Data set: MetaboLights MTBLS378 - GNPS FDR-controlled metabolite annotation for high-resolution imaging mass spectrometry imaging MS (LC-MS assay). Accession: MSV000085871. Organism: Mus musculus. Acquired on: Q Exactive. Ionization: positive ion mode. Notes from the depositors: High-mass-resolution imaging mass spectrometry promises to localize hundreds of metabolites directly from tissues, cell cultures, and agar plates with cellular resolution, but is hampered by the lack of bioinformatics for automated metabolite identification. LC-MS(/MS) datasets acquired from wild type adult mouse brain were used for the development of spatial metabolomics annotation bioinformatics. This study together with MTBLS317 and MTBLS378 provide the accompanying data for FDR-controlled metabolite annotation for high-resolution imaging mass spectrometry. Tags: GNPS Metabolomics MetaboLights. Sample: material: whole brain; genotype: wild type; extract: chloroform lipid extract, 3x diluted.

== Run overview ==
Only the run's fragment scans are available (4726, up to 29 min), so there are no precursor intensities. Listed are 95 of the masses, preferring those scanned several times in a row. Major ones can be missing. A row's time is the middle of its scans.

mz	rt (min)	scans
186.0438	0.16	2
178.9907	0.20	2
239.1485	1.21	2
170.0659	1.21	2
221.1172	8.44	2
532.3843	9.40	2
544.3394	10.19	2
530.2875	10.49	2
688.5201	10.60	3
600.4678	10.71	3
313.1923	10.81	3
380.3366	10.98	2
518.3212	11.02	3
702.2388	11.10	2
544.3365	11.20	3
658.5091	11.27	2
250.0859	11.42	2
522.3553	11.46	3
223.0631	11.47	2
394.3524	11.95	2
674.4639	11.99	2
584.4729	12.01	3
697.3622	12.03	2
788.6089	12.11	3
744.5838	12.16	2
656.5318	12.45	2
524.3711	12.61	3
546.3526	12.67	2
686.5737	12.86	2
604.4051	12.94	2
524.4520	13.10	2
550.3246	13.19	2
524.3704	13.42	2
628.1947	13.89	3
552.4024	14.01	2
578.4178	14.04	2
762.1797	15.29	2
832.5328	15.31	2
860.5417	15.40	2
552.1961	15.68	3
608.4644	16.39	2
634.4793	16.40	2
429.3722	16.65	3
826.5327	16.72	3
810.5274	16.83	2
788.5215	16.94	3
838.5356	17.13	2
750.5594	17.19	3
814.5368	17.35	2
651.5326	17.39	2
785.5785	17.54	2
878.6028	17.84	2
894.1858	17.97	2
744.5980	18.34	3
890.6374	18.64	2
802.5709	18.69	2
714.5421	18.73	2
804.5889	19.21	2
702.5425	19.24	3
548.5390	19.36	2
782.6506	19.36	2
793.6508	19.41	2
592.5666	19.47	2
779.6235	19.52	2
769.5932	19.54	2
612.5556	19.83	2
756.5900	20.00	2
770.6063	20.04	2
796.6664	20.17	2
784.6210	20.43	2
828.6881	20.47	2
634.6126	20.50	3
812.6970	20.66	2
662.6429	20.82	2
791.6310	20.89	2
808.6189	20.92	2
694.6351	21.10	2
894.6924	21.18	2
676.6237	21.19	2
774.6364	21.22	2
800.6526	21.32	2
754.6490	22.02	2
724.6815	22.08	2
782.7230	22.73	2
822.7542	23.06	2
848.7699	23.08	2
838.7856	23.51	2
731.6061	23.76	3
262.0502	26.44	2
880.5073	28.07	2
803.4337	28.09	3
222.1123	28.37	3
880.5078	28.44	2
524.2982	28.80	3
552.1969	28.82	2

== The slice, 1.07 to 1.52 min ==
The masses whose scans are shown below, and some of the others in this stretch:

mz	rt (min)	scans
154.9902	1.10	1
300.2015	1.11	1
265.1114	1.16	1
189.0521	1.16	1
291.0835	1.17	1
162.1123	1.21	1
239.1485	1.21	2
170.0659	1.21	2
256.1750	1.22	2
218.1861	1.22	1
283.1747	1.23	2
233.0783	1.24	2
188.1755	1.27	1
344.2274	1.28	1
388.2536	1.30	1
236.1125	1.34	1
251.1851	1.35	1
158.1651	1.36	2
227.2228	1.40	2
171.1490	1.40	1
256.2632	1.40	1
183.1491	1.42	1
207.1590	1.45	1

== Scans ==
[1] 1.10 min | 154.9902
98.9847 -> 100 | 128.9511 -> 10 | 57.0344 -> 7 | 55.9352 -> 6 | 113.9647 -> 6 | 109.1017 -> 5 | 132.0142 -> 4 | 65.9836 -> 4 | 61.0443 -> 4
Reads as inorganic or metal-containing ion.

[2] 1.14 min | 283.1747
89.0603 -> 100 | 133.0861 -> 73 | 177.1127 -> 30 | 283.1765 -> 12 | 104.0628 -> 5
Best structure, with high confidence: Hexaethylene glycol, OCCOCCOCCOCCOCCOCCO (C12H26O7, [M+H]+). Class: Organooxygen compounds.
Structure candidates for C12H26O7 [M+H]+, most likely first: Hexaethylene glycol, OCCOCCOCCOCCOCCOCCO (0.94) | other (0.06)
Peak formulas, by exact mass: 89.0603: C4H9O2+ | 133.0861: C6H13O3+ | 177.1127: C8H17O4+ | 283.1765: C12H27O7+ precursor

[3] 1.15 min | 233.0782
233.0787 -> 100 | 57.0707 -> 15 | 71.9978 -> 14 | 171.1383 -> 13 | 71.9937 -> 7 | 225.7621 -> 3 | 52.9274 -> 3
Tentative composition C11H14NaO4+.
Peak formulas, by exact mass: 57.0707: C4H9+ | 233.0787: C11H14NaO4+ precursor

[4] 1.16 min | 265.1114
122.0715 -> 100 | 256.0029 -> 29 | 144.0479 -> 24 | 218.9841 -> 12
Composition C12H17N4OS+; not identified further. Class: Diazines.
Peak formulas, by exact mass: 122.0715: C6H8N3+ | 144.0479: C6H10NOS+

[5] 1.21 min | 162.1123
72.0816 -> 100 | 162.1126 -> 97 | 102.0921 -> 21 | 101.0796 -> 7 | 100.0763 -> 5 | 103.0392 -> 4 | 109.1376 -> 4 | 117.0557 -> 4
Composition C7H16NO3+; not identified further.
Peak formulas, by exact mass: 72.0816: C4H10N+ (C3H6O3 lost) | 100.0763: C5H10NO+ (C2H6O2 lost) | 102.0921: C5H12NO+ (C2H4O2 lost) | 103.0392: C4H7O3+ (C3H9N lost) | 162.1126: C7H16NO3+ precursor

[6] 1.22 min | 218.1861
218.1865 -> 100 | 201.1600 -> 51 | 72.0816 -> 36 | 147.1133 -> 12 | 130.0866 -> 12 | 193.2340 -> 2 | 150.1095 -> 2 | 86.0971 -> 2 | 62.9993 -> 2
Likely formula C10H23N3O2 ([M+H]+, ion C10H24N3O2+).
Structure candidates for C10H23N3O2 [M+H]+, most likely first: 3-hydroxypropionyl spermidine, NCCCNCCCCNC(=O)CCO (0.07) | N-[4-(3-aminopropylamino)butyl]-2-hydroxypropanamide, CC(O)C(=O)NCCCCNCCCN (in silico) (0.03) | other (0.90)
Peak formulas, by exact mass: 72.0816: C4H10N+ | 86.0971: C5H12N+ | 130.0866: C6H12NO2+ (C4H12N2 lost) | 147.1133: C6H15N2O2+ (C4H9N lost) | 201.1600: C10H21N2O2+ (NH3 lost) | 218.1865: C10H24N3O2+ precursor

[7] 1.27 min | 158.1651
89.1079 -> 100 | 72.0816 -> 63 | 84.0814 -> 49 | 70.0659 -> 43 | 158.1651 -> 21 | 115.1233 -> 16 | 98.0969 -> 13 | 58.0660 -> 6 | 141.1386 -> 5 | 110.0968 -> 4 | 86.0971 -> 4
Likely formula C8H19N3 ([M+H]+, ion C8H20N3+). Class: Organonitrogen compounds.
Structure candidates for C8H19N3 [M+H]+, most likely first: NCC=CCNCCCCN (in silico) (0.15) | CNCCCNCC=CCN (in silico) (0.03) | other (0.82)
Peak formulas, by exact mass: 58.0660: C3H8N+ | 70.0659: C4H8N+ (C4H12N2 lost) | 72.0816: C4H10N+ (C4H10N2 lost) | 84.0814: C5H10N+ (C3H10N2 lost) | 89.1079: C4H13N2+ (C4H7N lost) | 98.0969: C6H12N+ (C2H8N2 lost) | 115.1233: C6H15N2+ (C2H5N lost) | 141.1386: C8H17N2+ (NH3 lost) | 158.1651: C8H20N3+ precursor

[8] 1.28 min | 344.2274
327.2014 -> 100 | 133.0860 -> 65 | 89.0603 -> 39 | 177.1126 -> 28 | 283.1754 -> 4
Best structure, with high confidence: heptaethylene glycol, OCCOCCOCCOCCOCCOCCOCCO (C14H30O8, [M+NH4]+). Class: Organooxygen compounds.
Structure candidates for C14H30O8 [M+NH4]+, most likely first: heptaethylene glycol, OCCOCCOCCOCCOCCOCCOCCO (0.93) | other (0.07)
Peak formulas, by exact mass: 89.0603: C4H9O2+ | 133.0860: C6H13O3+ | 177.1126: C8H17O4+ | 283.1754: C12H27O7+ (C2H7NO lost) | 327.2014: C14H31O8+ (NH3 lost)

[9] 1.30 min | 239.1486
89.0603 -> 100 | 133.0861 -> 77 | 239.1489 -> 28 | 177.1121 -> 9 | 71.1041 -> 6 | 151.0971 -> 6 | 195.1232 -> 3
Composition C10H23O6+; not identified further. Class: Organooxygen compounds.
Peak formulas, by exact mass: 89.0603: C4H9O2+ | 133.0861: C6H13O3+ | 151.0971: C6H15O4+ (C4H8O2 lost) | 177.1121: C8H17O4+ (C2H6O2 lost) | 239.1489: C10H23O6+ precursor

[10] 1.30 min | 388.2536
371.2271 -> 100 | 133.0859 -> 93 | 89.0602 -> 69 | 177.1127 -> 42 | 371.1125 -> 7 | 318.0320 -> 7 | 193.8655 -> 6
Best structure, with high confidence: Octaethylene glycol, OCCOCCOCCOCCOCCOCCOCCOCCO (C16H34O9, [M+NH4]+). Class: Organooxygen compounds.
Structure candidates for C16H34O9 [M+NH4]+, most likely first: Octaethylene glycol, OCCOCCOCCOCCOCCOCCOCCOCCO (0.91) | other (0.09)
Peak formulas, by exact mass: 89.0602: C4H9O2+ | 133.0859: C6H13O3+ | 177.1127: C8H17O4+ | 371.2271: C16H35O9+ (NH3 lost)

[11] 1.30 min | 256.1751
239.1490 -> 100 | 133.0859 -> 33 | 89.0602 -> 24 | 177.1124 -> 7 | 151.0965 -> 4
Best structure, with high confidence: pentaethylene glycol, OCCOCCOCCOCCOCCO (C10H22O6, [M+NH4]+). Class: Organooxygen compounds.
Structure candidates for C10H22O6 [M+NH4]+, most likely first: pentaethylene glycol, OCCOCCOCCOCCOCCO (0.90) | other (0.10)
Peak formulas, by exact mass: 89.0602: C4H9O2+ | 133.0859: C6H13O3+ | 151.0965: C6H15O4+ | 177.1124: C8H17O4+ | 239.1490: C10H23O6+ (NH3 lost)

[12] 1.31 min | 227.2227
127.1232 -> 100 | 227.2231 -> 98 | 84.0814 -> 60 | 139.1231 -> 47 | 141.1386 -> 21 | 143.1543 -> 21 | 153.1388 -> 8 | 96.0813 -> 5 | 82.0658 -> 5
Likely formula C12H26N4 ([M+H]+, ion C12H27N4+).
Structure candidates for C12H26N4 [M+H]+, most likely first: 1,5,9,13-tetrazacyclohexadec-13-ene, C1=NCCCNCCCNCCCNCC1 (0.28) | 2-[4-(1,3-diazinan-2-yl)butyl]-1,3-diazinane, C1CNC(CCCCC2NCCCN2)NC1 (0.06) | 1,4,8,11-tetrazabicyclo[6.6.2]hexadecane, C1CNCCN2CCCNCCN(C1)CC2 (0.05) | 1-[4-(1,3-diazinan-2-yl)butyl]-1,3-diazinane, C1CNC(CCCCN2CCCNC2)NC1 (0.03) | other (0.58)
Peak formulas, by exact mass: 82.0658: C5H8N+ | 84.0814: C5H10N+ | 96.0813: C6H10N+ | 127.1232: C7H15N2+ | 139.1231: C8H15N2+ (C4H12N2 lost) | 141.1386: C8H17N2+ (C4H10N2 lost) | 143.1543: C8H19N2+ (C4H8N2 lost) | 153.1388: C9H17N2+ (C3H10N2 lost) | 227.2231: C12H27N4+ precursor

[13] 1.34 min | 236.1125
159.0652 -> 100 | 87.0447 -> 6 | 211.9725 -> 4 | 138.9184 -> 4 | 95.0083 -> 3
Tentatively triacetin, CC(=O)OCC(COC(C)=O)OC(C)=O or a related isomer (C9H14O6, [M+NH4]+).
Structure candidates for C9H14O6 [M+NH4]+, most likely first: triacetin, CC(=O)OCC(COC(C)=O)OC(C)=O (0.47) | other (0.53)
Peak formulas, by exact mass: 87.0447: C4H7O2+ | 159.0652: C7H11O4+ (C2H7NO2 lost)

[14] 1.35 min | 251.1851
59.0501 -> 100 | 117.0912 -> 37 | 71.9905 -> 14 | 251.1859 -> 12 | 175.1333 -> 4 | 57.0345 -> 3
Tentative composition C12H27O5+. The call may need more than this one scan.
Structure candidates for C12H26O5 [M+H]+, most likely first: Tetrapropylene glycol, CC(O)COC(C)COC(C)COC(C)CO (0.21) | other (0.79)
Peak formulas, by exact mass: 59.0501: C3H7O+ | 117.0912: C6H13O2+ | 251.1859: C12H27O5+ precursor

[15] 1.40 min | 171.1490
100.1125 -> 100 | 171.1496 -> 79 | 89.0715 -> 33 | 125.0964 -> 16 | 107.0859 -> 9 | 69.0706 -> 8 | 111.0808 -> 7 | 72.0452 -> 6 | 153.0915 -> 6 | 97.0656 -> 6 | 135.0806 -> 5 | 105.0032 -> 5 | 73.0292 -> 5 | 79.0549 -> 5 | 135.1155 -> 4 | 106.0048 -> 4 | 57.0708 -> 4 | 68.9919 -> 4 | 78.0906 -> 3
Likely formula C9H18N2O ([M+H]+, ion C9H19N2O+).
Peak formulas, by exact mass: 69.0706: C5H9+ | 72.0452: C3H6NO+ (C6H13N lost) | 79.0549: C6H7+ | 89.0715: C3H9N2O+ (C6H10 lost) | 97.0656: C6H9O+ (C3H10N2 lost) | 100.1125: C6H14N+ (C3H5NO lost) | 107.0859: C8H11+ | 111.0808: C7H11O+ (C2H8N2 lost) | 125.0964: C8H13O+ (CH6N2 lost) | 171.1496: C9H19N2O+ precursor

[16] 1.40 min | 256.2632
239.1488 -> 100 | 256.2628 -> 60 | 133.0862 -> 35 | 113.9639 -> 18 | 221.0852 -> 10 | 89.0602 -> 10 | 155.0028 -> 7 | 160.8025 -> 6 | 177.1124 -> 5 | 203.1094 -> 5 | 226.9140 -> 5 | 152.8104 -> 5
Tentative composition C16H34NO+. Much of the strong signal is not assigned to this ion.

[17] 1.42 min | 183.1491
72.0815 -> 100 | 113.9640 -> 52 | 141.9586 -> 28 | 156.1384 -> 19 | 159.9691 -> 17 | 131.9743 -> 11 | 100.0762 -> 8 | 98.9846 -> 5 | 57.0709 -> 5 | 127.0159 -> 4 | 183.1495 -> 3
Likely formula C10H18N2O ([M+H]+, ion C10H19N2O+).
Peak formulas, by exact mass: 57.0709: C4H9+ | 72.0815: C4H10N+ | 100.0762: C5H10NO+ (C5H9N lost) | 156.1384: C9H18NO+ (HCN lost) | 183.1495: C10H19N2O+ precursor

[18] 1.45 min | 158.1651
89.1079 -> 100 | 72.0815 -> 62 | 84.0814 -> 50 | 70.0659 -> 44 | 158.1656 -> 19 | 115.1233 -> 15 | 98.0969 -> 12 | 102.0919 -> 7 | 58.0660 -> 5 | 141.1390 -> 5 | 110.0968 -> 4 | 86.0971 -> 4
Likely formula C8H19N3 ([M+H]+, ion C8H20N3+).
Structure candidates for C8H19N3 [M+H]+, most likely first: NCC=CCNCCCCN (in silico) (0.15) | CNCCCNCC=CCN (in silico) (0.03) | other (0.82)
Peak formulas, by exact mass: 58.0660: C3H8N+ | 70.0659: C4H8N+ (C4H12N2 lost) | 72.0815: C4H10N+ (C4H10N2 lost) | 84.0814: C5H10N+ (C3H10N2 lost) | 89.1079: C4H13N2+ (C4H7N lost) | 98.0969: C6H12N+ (C2H8N2 lost) | 115.1233: C6H15N2+ (C2H5N lost) | 141.1390: C8H17N2+ (NH3 lost) | 158.1656: C8H20N3+ precursor

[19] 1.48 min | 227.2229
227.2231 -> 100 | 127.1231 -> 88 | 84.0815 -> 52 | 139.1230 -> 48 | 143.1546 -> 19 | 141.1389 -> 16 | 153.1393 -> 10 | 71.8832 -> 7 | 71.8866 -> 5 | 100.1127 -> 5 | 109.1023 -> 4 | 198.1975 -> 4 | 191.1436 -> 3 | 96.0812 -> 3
Likely formula C12H26N4 ([M+H]+, ion C12H27N4+).
Structure candidates for C12H26N4 [M+H]+, most likely first: 1,5,9,13-tetrazacyclohexadec-13-ene, C1=NCCCNCCCNCCCNCC1 (0.28) | 2-[4-(1,3-diazinan-2-yl)butyl]-1,3-diazinane, C1CNC(CCCCC2NCCCN2)NC1 (0.06) | 1,4,8,11-tetrazabicyclo[6.6.2]hexadecane, C1CNCCN2CCCNCCN(C1)CC2 (0.05) | 1-[4-(1,3-diazinan-2-yl)butyl]-1,3-diazinane, C1CNC(CCCCN2CCCNC2)NC1 (0.03) | other (0.58)
Peak formulas, by exact mass: 84.0815: C5H10N+ | 100.1127: C6H14N+ | 127.1231: C7H15N2+ | 139.1230: C8H15N2+ (C4H12N2 lost) | 141.1389: C8H17N2+ (C4H10N2 lost) | 143.1546: C8H19N2+ (C4H8N2 lost) | 153.1393: C9H17N2+ (C3H10N2 lost) | 227.2231: C12H27N4+ precursor

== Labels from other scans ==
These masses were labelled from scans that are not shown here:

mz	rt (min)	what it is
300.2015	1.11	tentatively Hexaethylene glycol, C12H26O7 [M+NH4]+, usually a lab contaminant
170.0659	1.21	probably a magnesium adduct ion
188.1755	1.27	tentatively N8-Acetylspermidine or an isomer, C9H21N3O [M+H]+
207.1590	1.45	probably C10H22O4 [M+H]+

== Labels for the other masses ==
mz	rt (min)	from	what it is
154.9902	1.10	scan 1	probably an inorganic or metal-containing ion
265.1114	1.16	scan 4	C12H17N4OS+
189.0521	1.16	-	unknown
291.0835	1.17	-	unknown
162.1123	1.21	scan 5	C7H16NO3+
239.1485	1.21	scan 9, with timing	probably [M+H]+ of the molecule that gives 256.1750 (pentaethylene glycol), usually a lab contaminant
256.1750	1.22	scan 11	pentaethylene glycol, C10H22O6 [M+NH4]+, usually a lab contaminant
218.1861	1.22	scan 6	probably C10H23N3O2 [M+H]+
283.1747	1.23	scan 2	Hexaethylene glycol, C12H26O7 [M+H]+, usually a lab contaminant
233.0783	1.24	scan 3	tentatively C11H14NaO4+
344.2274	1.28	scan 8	heptaethylene glycol, C14H30O8 [M+NH4]+, usually a lab contaminant
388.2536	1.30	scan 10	Octaethylene glycol, C16H34O9 [M+NH4]+, usually a lab contaminant
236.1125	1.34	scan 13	tentatively triacetin or an isomer, C9H14O6 [M+NH4]+
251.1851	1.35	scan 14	tentatively C12H27O5+
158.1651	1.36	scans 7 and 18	probably C8H19N3 [M+H]+
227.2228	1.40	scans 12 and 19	probably C12H26N4 [M+H]+
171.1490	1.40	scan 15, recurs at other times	probably C9H18N2O [M+H]+ (perhaps background, or a peak's tail)
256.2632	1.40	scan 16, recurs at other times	tentatively C16H34NO+ (the spectrum may be mixed) (perhaps background, or a peak's tail)
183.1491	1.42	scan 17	probably C10H18N2O [M+H]+

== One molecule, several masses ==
- At 1.22 min, 2 masses probably come from one molecule, pentaethylene glycol (C10H22O6), usually a lab contaminant: 256.1750 [M+NH4]+ and 239.1485 [M+H]+.